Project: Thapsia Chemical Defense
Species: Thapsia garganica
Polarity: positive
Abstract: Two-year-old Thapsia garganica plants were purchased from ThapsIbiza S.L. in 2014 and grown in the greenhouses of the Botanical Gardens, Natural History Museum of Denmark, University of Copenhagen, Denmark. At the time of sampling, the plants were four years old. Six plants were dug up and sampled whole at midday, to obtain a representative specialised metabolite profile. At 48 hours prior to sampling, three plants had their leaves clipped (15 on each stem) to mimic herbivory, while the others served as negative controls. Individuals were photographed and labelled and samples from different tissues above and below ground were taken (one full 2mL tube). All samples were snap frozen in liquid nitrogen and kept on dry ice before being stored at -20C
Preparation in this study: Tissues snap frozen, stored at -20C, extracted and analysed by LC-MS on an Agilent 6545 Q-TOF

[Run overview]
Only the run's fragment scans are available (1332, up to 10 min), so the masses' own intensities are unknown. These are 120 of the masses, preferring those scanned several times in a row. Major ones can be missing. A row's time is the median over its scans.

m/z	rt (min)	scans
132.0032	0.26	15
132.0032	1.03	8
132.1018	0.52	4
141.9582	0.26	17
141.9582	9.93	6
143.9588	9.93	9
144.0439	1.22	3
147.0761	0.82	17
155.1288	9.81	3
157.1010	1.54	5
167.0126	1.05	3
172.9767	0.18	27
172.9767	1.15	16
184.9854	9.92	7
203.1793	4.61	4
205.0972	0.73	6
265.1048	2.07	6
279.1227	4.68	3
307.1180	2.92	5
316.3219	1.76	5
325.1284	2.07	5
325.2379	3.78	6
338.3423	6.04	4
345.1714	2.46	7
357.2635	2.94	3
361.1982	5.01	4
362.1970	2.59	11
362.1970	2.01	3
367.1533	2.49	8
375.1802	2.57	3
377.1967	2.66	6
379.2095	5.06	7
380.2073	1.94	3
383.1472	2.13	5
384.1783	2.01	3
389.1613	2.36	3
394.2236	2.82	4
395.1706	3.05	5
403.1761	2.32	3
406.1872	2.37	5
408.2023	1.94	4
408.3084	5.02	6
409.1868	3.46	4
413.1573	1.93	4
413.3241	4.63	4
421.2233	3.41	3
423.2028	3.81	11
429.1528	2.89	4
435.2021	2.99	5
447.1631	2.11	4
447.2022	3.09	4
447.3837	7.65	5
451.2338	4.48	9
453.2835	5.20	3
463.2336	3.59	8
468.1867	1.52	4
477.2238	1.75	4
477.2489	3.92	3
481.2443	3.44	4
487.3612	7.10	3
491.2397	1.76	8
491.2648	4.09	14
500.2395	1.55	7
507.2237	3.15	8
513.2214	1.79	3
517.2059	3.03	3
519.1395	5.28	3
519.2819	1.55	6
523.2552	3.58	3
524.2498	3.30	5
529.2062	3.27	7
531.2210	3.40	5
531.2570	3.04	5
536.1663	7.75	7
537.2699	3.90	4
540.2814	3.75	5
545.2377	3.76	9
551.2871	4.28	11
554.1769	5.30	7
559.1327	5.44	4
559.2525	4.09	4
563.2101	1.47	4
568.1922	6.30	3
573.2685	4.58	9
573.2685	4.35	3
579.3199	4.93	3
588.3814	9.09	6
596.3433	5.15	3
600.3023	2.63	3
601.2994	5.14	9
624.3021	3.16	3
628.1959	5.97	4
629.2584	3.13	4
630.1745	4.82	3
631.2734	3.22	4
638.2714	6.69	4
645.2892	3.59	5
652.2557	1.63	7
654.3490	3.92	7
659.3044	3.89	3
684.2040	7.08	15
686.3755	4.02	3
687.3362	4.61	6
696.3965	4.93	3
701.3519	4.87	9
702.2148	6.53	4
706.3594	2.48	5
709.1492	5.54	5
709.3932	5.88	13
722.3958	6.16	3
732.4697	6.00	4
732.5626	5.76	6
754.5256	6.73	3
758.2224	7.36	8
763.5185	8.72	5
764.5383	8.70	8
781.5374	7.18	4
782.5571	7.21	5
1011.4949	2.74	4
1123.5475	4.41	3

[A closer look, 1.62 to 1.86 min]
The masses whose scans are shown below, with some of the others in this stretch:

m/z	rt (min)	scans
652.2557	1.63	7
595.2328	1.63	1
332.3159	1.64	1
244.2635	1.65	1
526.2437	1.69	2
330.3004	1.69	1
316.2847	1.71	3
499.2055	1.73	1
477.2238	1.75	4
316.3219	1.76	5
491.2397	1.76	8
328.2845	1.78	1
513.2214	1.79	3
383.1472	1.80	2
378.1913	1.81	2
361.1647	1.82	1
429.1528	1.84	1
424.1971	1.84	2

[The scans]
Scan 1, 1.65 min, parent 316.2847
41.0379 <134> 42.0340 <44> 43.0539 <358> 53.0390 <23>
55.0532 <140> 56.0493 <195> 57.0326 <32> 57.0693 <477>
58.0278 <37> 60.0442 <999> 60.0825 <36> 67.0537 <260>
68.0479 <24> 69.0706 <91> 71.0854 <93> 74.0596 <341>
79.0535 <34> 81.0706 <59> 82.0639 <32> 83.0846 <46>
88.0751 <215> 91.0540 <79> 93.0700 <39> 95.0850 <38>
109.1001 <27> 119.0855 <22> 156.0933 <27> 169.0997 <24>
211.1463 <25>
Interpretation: C18H38NO3+; most likely C18H37NO3 as [M+H]+. No structure assigned.
Peaks: 41.0379 C3H5+; 42.0340 C2H4N+; 43.0539 C3H7+; 55.0532 C4H7+; 56.0493 C3H6N+; 57.0693 C4H9+; 60.0442 C2H6NO+; 67.0537 C5H7+; 69.0706 C5H9+; 71.0854 C5H11+; 74.0596 C3H8NO+; 81.0706 C6H9+; 83.0846 C6H11+; 88.0751 C4H10NO+; 91.0540 C7H7+

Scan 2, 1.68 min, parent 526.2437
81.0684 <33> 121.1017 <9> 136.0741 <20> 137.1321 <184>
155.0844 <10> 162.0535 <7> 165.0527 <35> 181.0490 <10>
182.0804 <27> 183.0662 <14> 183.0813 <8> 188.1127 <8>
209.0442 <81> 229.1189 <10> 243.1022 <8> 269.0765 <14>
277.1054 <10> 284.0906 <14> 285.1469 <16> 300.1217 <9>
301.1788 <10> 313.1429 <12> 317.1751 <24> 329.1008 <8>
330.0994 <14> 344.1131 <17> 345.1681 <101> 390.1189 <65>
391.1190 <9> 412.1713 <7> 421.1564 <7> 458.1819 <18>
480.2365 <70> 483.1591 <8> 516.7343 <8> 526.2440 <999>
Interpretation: C29H36NO8+; most likely C29H35NO8 as [M+H]+. No structure assigned.
Peaks: 121.1017 C9H13+; 137.1321 C10H17+; 155.0844 C12H11+; 181.0490 C9H9O4+; 182.0804 C9H12NO3+; 209.0442 C10H9O5+; 243.1022 C15H15O3+; 277.1054 C15H17O5+; 284.0906 C16H14NO4+; 285.1469 C18H21O3+; 300.1217 C17H18NO4+; 301.1788 C19H25O3+; 313.1429 C19H21O4+; 317.1751 C19H25O4+; 329.1008 C18H17O6+; 344.1131 C18H18NO6+; 345.1681 C20H25O5+; 390.1189 C19H20NO8+; 458.1819 C24H28NO8+; 480.2365 C28H34NO6+; 526.2440 C29H36NO8+ (precursor)

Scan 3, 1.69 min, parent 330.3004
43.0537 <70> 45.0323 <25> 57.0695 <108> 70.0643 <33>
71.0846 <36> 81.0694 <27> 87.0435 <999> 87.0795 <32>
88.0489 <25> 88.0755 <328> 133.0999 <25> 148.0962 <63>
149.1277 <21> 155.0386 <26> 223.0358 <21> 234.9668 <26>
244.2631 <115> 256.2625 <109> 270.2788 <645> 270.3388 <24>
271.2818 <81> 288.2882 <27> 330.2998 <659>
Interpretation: The ion is C19H40NO3+.
Chance of each structure for C19H39NO3 [M+H]+: 0.14 CCCCCCCCCCCCCN(CCO)CCOC(C)=O (in silico); 0.86 other
Peaks: 43.0537 C3H7+; 57.0695 C4H9+; 87.0435 C4H7O2+; 88.0755 C4H10NO+; 148.0962 C6H14NO3+; 244.2631 C15H34NO+; 256.2625 C16H34NO+; 270.2788 C17H36NO+; 330.2998 C19H40NO3+ (precursor)

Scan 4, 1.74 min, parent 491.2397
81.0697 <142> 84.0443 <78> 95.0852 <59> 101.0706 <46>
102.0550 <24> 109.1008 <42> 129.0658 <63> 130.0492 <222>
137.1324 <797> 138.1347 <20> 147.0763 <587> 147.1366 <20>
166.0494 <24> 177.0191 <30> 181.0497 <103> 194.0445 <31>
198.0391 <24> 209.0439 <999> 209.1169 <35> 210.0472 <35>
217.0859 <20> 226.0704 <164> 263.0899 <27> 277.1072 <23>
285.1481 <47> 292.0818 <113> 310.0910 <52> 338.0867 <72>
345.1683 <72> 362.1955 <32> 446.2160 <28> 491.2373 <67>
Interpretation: Best ion formula, uncertain: C25H35N2O8+. A better scan would help confirm this.
Peaks: 81.0697 C6H9+; 84.0443 C4H6NO+; 95.0852 C7H11+; 101.0706 C4H9N2O+; 109.1008 C8H13+; 129.0658 C5H9N2O2+; 130.0492 C5H8NO3+; 137.1324 C10H17+; 147.0763 C5H11N2O3+; 181.0497 C9H9O4+; 209.0439 C10H9O5+; 226.0704 C10H12NO5+; 285.1481 C18H21O3+; 292.0818 C14H14NO6+; 310.0910 C14H16NO7+; 338.0867 C15H16NO8+; 345.1683 C20H25O5+; 491.2373 C25H35N2O8+ (precursor)

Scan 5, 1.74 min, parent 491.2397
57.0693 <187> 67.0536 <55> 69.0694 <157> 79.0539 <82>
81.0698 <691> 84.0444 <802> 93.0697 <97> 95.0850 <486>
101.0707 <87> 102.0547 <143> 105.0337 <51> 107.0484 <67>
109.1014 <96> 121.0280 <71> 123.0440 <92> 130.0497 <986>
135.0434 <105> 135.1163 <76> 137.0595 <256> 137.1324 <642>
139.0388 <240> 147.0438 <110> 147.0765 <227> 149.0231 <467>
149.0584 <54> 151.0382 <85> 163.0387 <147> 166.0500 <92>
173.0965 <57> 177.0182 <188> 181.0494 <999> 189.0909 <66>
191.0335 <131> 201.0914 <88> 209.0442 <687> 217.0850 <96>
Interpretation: Best ion formula, uncertain: C25H35N2O8+.
Peaks: 57.0693 C4H9+; 67.0536 C5H7+; 69.0694 C5H9+; 79.0539 C6H7+; 81.0698 C6H9+; 84.0444 C4H6NO+; 93.0697 C7H9+; 95.0850 C7H11+; 101.0707 C4H9N2O+; 102.0547 C4H8NO2+; 105.0337 C7H5O+; 107.0484 C7H7O+; 109.1014 C8H13+; 121.0280 C7H5O2+; 123.0440 C7H7O2+; 130.0497 C5H8NO3+; 135.0434 C8H7O2+; 135.1163 C10H15+; 137.0595 C8H9O2+; 137.1324 C10H17+; 139.0388 C7H7O3+; 147.0438 C9H7O2+; 147.0765 C5H11N2O3+; 149.0231 C8H5O3+; 149.0584 C9H9O2+; 151.0382 C8H7O3+; 163.0387 C9H7O3+; 166.0500 C8H8NO3+; 173.0965 C12H13O+; 177.0182 C9H5O4+; 181.0494 C9H9O4+; 189.0909 C12H13O2+; 191.0335 C10H7O4+; 201.0914 C13H13O2+; 209.0442 C10H9O5+; 217.0850 C13H13O3+

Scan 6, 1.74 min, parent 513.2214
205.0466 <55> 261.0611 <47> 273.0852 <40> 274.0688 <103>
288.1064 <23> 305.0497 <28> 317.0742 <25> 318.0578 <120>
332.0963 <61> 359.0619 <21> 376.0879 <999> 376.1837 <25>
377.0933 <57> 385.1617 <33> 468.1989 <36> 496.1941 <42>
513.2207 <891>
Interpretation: Best ion formula, uncertain: C25H34N2NaO8+. This ion alone may not settle the call.
Peaks: 205.0466 C9H10NaO4+; 261.0611 C10H13O8+; 274.0688 C12H13NNaO5+; 318.0578 C13H13NNaO7+; 496.1941 C25H31NNaO8+; 513.2207 C25H34N2NaO8+ (precursor)

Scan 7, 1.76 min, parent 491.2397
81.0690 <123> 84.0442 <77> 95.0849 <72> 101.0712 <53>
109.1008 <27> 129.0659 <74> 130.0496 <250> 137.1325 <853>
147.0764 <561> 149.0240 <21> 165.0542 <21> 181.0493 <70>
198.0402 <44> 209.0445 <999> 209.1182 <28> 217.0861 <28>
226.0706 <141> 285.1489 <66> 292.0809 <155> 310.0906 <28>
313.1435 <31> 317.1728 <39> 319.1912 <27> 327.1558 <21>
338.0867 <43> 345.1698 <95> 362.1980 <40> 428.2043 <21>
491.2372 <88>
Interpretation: Best ion formula, uncertain: C25H35N2O8+. A better scan would help confirm this.
Peaks: 81.0690 C6H9+; 84.0442 C4H6NO+; 95.0849 C7H11+; 101.0712 C4H9N2O+; 129.0659 C5H9N2O2+; 130.0496 C5H8NO3+; 137.1325 C10H17+; 147.0764 C5H11N2O3+; 181.0493 C9H9O4+; 198.0402 C8H8NO5+; 209.0445 C10H9O5+; 226.0706 C10H12NO5+; 285.1489 C18H21O3+; 292.0809 C14H14NO6+; 338.0867 C15H16NO8+; 345.1698 C20H25O5+; 491.2372 C25H35N2O8+ (precursor)

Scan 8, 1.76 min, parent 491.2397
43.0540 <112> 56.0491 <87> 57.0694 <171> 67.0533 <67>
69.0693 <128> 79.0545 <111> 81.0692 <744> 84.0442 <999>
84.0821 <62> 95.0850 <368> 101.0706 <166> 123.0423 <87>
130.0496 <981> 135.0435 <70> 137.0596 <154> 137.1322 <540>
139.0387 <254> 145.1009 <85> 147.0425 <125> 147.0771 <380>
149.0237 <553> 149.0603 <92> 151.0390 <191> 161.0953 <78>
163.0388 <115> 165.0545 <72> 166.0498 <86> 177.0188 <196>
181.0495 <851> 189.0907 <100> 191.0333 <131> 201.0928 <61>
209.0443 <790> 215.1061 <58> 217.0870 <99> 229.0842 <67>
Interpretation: Best ion formula, uncertain: C25H35N2O8+.
Peaks: 43.0540 C3H7+; 56.0491 C3H6N+; 57.0694 C4H9+; 67.0533 C5H7+; 69.0693 C5H9+; 79.0545 C6H7+; 81.0692 C6H9+; 84.0442 C4H6NO+; 95.0850 C7H11+; 101.0706 C4H9N2O+; 130.0496 C5H8NO3+; 135.0435 C8H7O2+; 137.0596 C8H9O2+; 137.1322 C10H17+; 139.0387 C7H7O3+; 145.1009 C11H13+; 149.0237 C8H5O3+; 149.0603 C9H9O2+; 151.0390 C8H7O3+; 161.0953 C11H13O+; 163.0388 C9H7O3+; 165.0545 C9H9O3+; 166.0498 C8H8NO3+; 181.0495 C9H9O4+; 189.0907 C12H13O2+; 191.0333 C10H7O4+; 209.0443 C10H9O5+; 215.1061 C14H15O2+; 229.0842 C14H13O3+

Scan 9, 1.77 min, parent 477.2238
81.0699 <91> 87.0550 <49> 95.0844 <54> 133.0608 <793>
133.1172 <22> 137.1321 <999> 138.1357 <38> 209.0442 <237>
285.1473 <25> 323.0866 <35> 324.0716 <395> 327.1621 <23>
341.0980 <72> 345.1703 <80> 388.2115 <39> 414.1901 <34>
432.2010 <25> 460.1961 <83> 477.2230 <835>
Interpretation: C24H33N2O8+; most likely C24H32N2O8 as [M+H]+. No structure assigned. A better scan would help confirm this.
Peaks: 81.0699 C6H9+; 87.0550 C3H7N2O+; 95.0844 C7H11+; 133.0608 C4H9N2O3+; 137.1321 C10H17+; 209.0442 C10H9O5+; 324.0716 C14H14NO8+; 341.0980 C14H17N2O8+; 345.1703 C20H25O5+; 460.1961 C24H30NO8+; 477.2230 C24H33N2O8+ (precursor)

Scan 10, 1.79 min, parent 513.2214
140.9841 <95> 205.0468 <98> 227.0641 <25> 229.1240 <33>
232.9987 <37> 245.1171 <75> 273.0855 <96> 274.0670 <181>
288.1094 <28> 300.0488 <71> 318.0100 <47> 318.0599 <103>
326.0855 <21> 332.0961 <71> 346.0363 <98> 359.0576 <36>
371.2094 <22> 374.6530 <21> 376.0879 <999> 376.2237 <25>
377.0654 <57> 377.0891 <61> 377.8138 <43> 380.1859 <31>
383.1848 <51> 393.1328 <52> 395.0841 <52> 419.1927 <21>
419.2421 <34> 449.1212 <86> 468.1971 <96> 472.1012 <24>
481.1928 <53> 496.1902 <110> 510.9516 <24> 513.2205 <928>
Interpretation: Best ion formula, uncertain: C25H34N2NaO8+. This ion alone may not settle the call.
Peaks: 205.0468 C9H10NaO4+; 245.1171 C15H17O3+; 273.0855 C14H13N2O4+; 274.0670 C12H13NNaO5+; 300.0488 C15H10NO6+; 318.0599 C15H12NO7+; 383.1848 C23H27O5+; 393.1328 C23H21O6+; 468.1971 C24H31NNaO7+; 481.1928 C24H30N2NaO7+; 513.2205 C25H34N2NaO8+ (precursor)

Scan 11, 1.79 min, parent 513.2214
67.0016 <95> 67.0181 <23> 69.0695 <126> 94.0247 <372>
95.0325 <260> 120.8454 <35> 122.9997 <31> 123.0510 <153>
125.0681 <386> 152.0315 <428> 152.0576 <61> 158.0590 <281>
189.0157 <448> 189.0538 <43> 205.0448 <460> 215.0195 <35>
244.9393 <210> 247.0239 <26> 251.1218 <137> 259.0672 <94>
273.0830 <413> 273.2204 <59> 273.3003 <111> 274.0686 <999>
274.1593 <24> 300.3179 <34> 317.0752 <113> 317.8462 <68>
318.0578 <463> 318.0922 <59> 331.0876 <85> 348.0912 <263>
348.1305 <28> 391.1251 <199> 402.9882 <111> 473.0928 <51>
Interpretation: Best ion formula, uncertain: C25H34N2NaO8+. This ion alone may not settle the call.
Peaks: 69.0695 C5H9+; 125.0681 C4H10N2NaO+; 152.0315 C5H7NNaO3+; 158.0590 C10H8NO+; 189.0157 C8H6NaO4+; 189.0538 C11H9O3+; 205.0448 C6H9N2O6+; 259.0672 C11H12N2NaO4+; 273.0830 C12H14N2NaO4+; 273.2204 C19H29O+; 274.0686 C12H13NNaO5+; 318.0578 C13H13NNaO7+; 331.0876 C14H16N2NaO6+; 348.0912 C14H17N2NaO7+•; 391.1251 C19H21NO8+•

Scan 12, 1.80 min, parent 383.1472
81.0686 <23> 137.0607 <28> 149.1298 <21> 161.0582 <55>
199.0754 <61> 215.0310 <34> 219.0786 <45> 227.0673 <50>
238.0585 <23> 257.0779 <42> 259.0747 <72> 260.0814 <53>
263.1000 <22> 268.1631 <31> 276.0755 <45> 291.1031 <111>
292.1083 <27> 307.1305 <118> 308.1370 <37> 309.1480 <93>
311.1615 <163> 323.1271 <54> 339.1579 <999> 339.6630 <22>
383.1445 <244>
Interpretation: C20H24NaO6+; most likely C20H24O6 as [M+Na]+. No structure assigned.

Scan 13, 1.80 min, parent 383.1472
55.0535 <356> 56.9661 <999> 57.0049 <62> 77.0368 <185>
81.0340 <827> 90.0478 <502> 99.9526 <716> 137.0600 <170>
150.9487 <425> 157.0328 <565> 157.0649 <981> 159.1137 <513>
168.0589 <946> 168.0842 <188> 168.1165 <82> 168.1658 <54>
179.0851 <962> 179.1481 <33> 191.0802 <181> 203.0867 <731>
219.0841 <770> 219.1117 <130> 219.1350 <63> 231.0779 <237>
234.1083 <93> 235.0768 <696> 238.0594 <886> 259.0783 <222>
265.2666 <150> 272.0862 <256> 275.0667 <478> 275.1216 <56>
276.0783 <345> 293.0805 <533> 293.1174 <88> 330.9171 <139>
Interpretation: Best ion formula, uncertain: C20H24NaO6+.

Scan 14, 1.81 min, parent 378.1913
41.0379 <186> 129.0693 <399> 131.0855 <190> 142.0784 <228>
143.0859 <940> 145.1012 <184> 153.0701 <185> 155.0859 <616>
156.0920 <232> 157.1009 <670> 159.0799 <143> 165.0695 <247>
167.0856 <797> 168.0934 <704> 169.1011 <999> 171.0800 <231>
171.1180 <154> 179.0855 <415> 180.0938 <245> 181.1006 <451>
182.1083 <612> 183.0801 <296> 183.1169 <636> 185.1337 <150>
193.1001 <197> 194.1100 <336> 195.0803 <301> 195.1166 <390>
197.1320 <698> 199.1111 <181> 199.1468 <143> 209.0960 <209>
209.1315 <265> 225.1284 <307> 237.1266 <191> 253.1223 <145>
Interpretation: Elutes with scan 12, and the two masses fit one molecule, C20H24O6, as [M+Na]+ there and [M+NH4]+ here. The ion is then C20H28NO6+.
Peaks: 41.0379 C3H5+; 129.0693 C10H9+; 131.0855 C10H11+; 143.0859 C11H11+; 145.1012 C11H13+; 153.0701 C12H9+; 155.0859 C12H11+; 157.1009 C12H13+; 159.0799 C11H11O+; 165.0695 C13H9+; 167.0856 C13H11+; 168.0934 C13H12+•; 169.1011 C13H13+; 171.0800 C12H11O+; 179.0855 C14H11+; 180.0938 C14H12+•; 181.1006 C14H13+; 182.1083 C14H14+•; 183.0801 C13H11O+; 183.1169 C14H15+; 193.1001 C15H13+; 195.0803 C14H11O+; 195.1166 C15H15+; 197.1320 C15H17+; 199.1111 C14H15O+; 199.1468 C15H19+; 209.1315 C16H17+; 237.1266 C17H17O+; 253.1223 C17H17O2+

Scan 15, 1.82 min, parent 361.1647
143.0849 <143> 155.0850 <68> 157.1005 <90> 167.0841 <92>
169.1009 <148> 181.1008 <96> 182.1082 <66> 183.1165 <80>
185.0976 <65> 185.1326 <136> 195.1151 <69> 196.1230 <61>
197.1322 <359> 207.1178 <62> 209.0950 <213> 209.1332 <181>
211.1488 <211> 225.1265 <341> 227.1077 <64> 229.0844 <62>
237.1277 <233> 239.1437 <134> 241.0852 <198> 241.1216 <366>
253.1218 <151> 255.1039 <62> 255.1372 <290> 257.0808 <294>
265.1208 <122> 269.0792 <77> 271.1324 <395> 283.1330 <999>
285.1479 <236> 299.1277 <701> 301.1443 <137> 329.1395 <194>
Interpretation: Elutes with scan 12, and together they fit one molecule, C20H24O6, as [M+Na]+ there and [M+H]+ here. The ion is then C20H25O6+.
Peaks: 143.0849 C11H11+; 155.0850 C12H11+; 157.1005 C12H13+; 169.1009 C13H13+; 181.1008 C14H13+; 183.1165 C14H15+; 185.1326 C14H17+; 197.1322 C15H17+; 209.0950 C15H13O+; 225.1265 C16H17O+; 229.0844 C14H13O3+; 237.1277 C17H17O+; 241.0852 C15H13O3+; 241.1216 C16H17O2+; 253.1218 C17H17O2+; 255.1372 C17H19O2+; 257.0808 C15H13O4+; 265.1208 C18H17O2+; 271.1324 C17H19O3+; 283.1330 C18H19O3+; 285.1479 C18H21O3+; 299.1277 C18H19O4+; 301.1443 C18H21O4+

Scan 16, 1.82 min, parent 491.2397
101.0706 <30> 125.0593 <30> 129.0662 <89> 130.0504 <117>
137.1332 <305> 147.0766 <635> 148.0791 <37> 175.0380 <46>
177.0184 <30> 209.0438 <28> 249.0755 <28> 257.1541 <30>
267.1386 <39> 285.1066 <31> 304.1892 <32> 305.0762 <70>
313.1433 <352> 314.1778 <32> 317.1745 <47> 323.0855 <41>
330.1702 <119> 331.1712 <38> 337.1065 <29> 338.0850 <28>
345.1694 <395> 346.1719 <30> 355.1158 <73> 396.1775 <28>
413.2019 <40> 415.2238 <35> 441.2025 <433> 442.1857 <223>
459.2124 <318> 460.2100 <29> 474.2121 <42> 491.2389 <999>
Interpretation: Best ion formula, uncertain: C25H35N2O8+. Likely class: Carboxylic acids and derivatives.
Peaks: 101.0706 C4H9N2O+; 125.0593 C7H9O2+; 129.0662 C5H9N2O2+; 130.0504 C5H8NO3+; 147.0766 C5H11N2O3+; 175.0380 C10H7O3+; 177.0184 C9H5O4+; 209.0438 C10H9O5+; 249.0755 C13H13O5+; 257.1541 C17H21O2+; 267.1386 C18H19O2+; 285.1066 C12H17N2O6+; 304.1892 C18H26NO3+; 305.0762 C14H13N2O6+; 313.1433 C19H21O4+; 317.1745 C19H25O4+; 323.0855 C14H15N2O7+; 330.1702 C19H24NO4+; 338.0850 C15H16NO8+; 345.1694 C20H25O5+; 415.2238 C23H31N2O5+; 441.2025 C24H29N2O6+; 442.1857 C24H28NO7+; 459.2124 C24H31N2O7+; 474.2121 C25H32NO8+; 491.2389 C25H35N2O8+ (precursor)

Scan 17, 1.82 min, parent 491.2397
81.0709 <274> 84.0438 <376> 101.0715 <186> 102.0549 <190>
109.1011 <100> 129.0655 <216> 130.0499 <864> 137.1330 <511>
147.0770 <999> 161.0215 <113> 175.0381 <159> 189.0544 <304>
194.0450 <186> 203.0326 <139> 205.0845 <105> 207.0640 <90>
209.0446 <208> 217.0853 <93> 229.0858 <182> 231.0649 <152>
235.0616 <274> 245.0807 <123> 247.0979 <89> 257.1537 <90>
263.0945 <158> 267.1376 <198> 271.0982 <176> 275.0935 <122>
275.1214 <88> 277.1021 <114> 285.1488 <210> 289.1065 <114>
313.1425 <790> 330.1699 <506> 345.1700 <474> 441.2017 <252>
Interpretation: Best ion formula, uncertain: C25H35N2O8+. A better scan would help confirm this.
Peaks: 84.0438 C4H6NO+; 101.0715 C4H9N2O+; 102.0549 C4H8NO2+; 109.1011 C8H13+; 129.0655 C5H9N2O2+; 130.0499 C5H8NO3+; 137.1330 C10H17+; 147.0770 C5H11N2O3+; 175.0381 C10H7O3+; 189.0544 C11H9O3+; 194.0450 C9H8NO4+; 203.0326 C11H7O4+; 205.0845 C12H13O3+; 207.0640 C11H11O4+; 209.0446 C10H9O5+; 217.0853 C13H13O3+; 229.0858 C14H13O3+; 231.0649 C13H11O4+; 235.0616 C15H9NO2+•; 245.0807 C14H13O4+; 257.1537 C17H21O2+; 263.0945 C17H13NO2+•; 267.1376 C18H19O2+; 277.1021 C10H17N2O7+; 285.1488 C18H21O3+; 289.1065 C16H17O5+; 313.1425 C19H21O4+; 330.1699 C19H24NO4+; 345.1700 C20H25O5+; 441.2017 C24H29N2O6+

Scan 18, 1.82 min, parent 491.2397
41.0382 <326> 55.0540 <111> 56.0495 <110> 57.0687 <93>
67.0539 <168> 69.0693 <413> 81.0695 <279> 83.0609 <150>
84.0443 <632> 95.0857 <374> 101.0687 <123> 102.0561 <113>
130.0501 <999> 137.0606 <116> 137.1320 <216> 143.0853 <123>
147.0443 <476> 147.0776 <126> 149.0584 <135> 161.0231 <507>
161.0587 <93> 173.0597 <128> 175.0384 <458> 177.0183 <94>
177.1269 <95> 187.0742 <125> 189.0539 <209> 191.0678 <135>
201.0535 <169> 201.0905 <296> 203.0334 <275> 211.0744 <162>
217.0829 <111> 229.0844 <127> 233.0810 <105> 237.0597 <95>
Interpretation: Best ion formula, uncertain: C25H35N2O8+. A better scan would help confirm this.
Peaks: 41.0382 C3H5+; 55.0540 C4H7+; 56.0495 C3H6N+; 67.0539 C5H7+; 69.0693 C5H9+; 81.0695 C6H9+; 83.0609 C4H7N2+; 84.0443 C4H6NO+; 95.0857 C7H11+; 130.0501 C5H8NO3+; 137.1320 C10H17+; 143.0853 C11H11+; 147.0443 C9H7O2+; 149.0584 C9H9O2+; 161.0231 C9H5O3+; 161.0587 C10H9O2+; 173.0597 C11H9O2+; 175.0384 C10H7O3+; 177.0183 C9H5O4+; 177.1269 C12H17O+; 187.0742 C12H11O2+; 189.0539 C11H9O3+; 201.0535 C12H9O3+; 201.0905 C13H13O2+; 203.0334 C11H7O4+; 211.0744 C14H11O2+; 229.0844 C14H13O3+; 233.0810 C13H13O4+; 237.0597 C8H13O8+

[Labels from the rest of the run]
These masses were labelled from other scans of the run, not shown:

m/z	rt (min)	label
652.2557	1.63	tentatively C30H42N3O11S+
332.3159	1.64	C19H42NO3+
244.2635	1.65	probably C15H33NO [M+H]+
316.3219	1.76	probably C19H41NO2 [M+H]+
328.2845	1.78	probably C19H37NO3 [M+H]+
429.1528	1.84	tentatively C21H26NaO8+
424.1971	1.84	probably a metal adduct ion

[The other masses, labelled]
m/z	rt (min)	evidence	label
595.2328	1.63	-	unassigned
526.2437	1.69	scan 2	probably C29H35NO8 [M+H]+
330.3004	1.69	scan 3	C19H40NO3+
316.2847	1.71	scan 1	probably C18H37NO3 [M+H]+
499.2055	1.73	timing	probably [M+Na]+ of the molecule that gives 477.2238 (C24H32N2O8)
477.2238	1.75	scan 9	probably C24H32N2O8 [M+H]+
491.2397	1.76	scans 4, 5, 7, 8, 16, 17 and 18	tentatively C25H35N2O8+
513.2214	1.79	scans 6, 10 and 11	tentatively C25H34N2NaO8+
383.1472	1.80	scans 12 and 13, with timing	probably [M+Na]+ of the molecule that gives 361.1647 (C20H24O6)
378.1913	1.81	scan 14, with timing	probably [M+NH4]+ of the molecule that gives 361.1647 (C20H24O6)
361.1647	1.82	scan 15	probably C20H24O6 [M+H]+

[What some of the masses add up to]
- At 1.75 min, 2 masses probably come from one molecule, C24H32N2O8: 477.2238 [M+H]+ and 499.2055 [M+Na]+.
- At 1.82 min, 3 masses probably come from one molecule, C20H24O6: 361.1647 [M+H]+, 383.1472 [M+Na]+ and 378.1913 [M+NH4]+.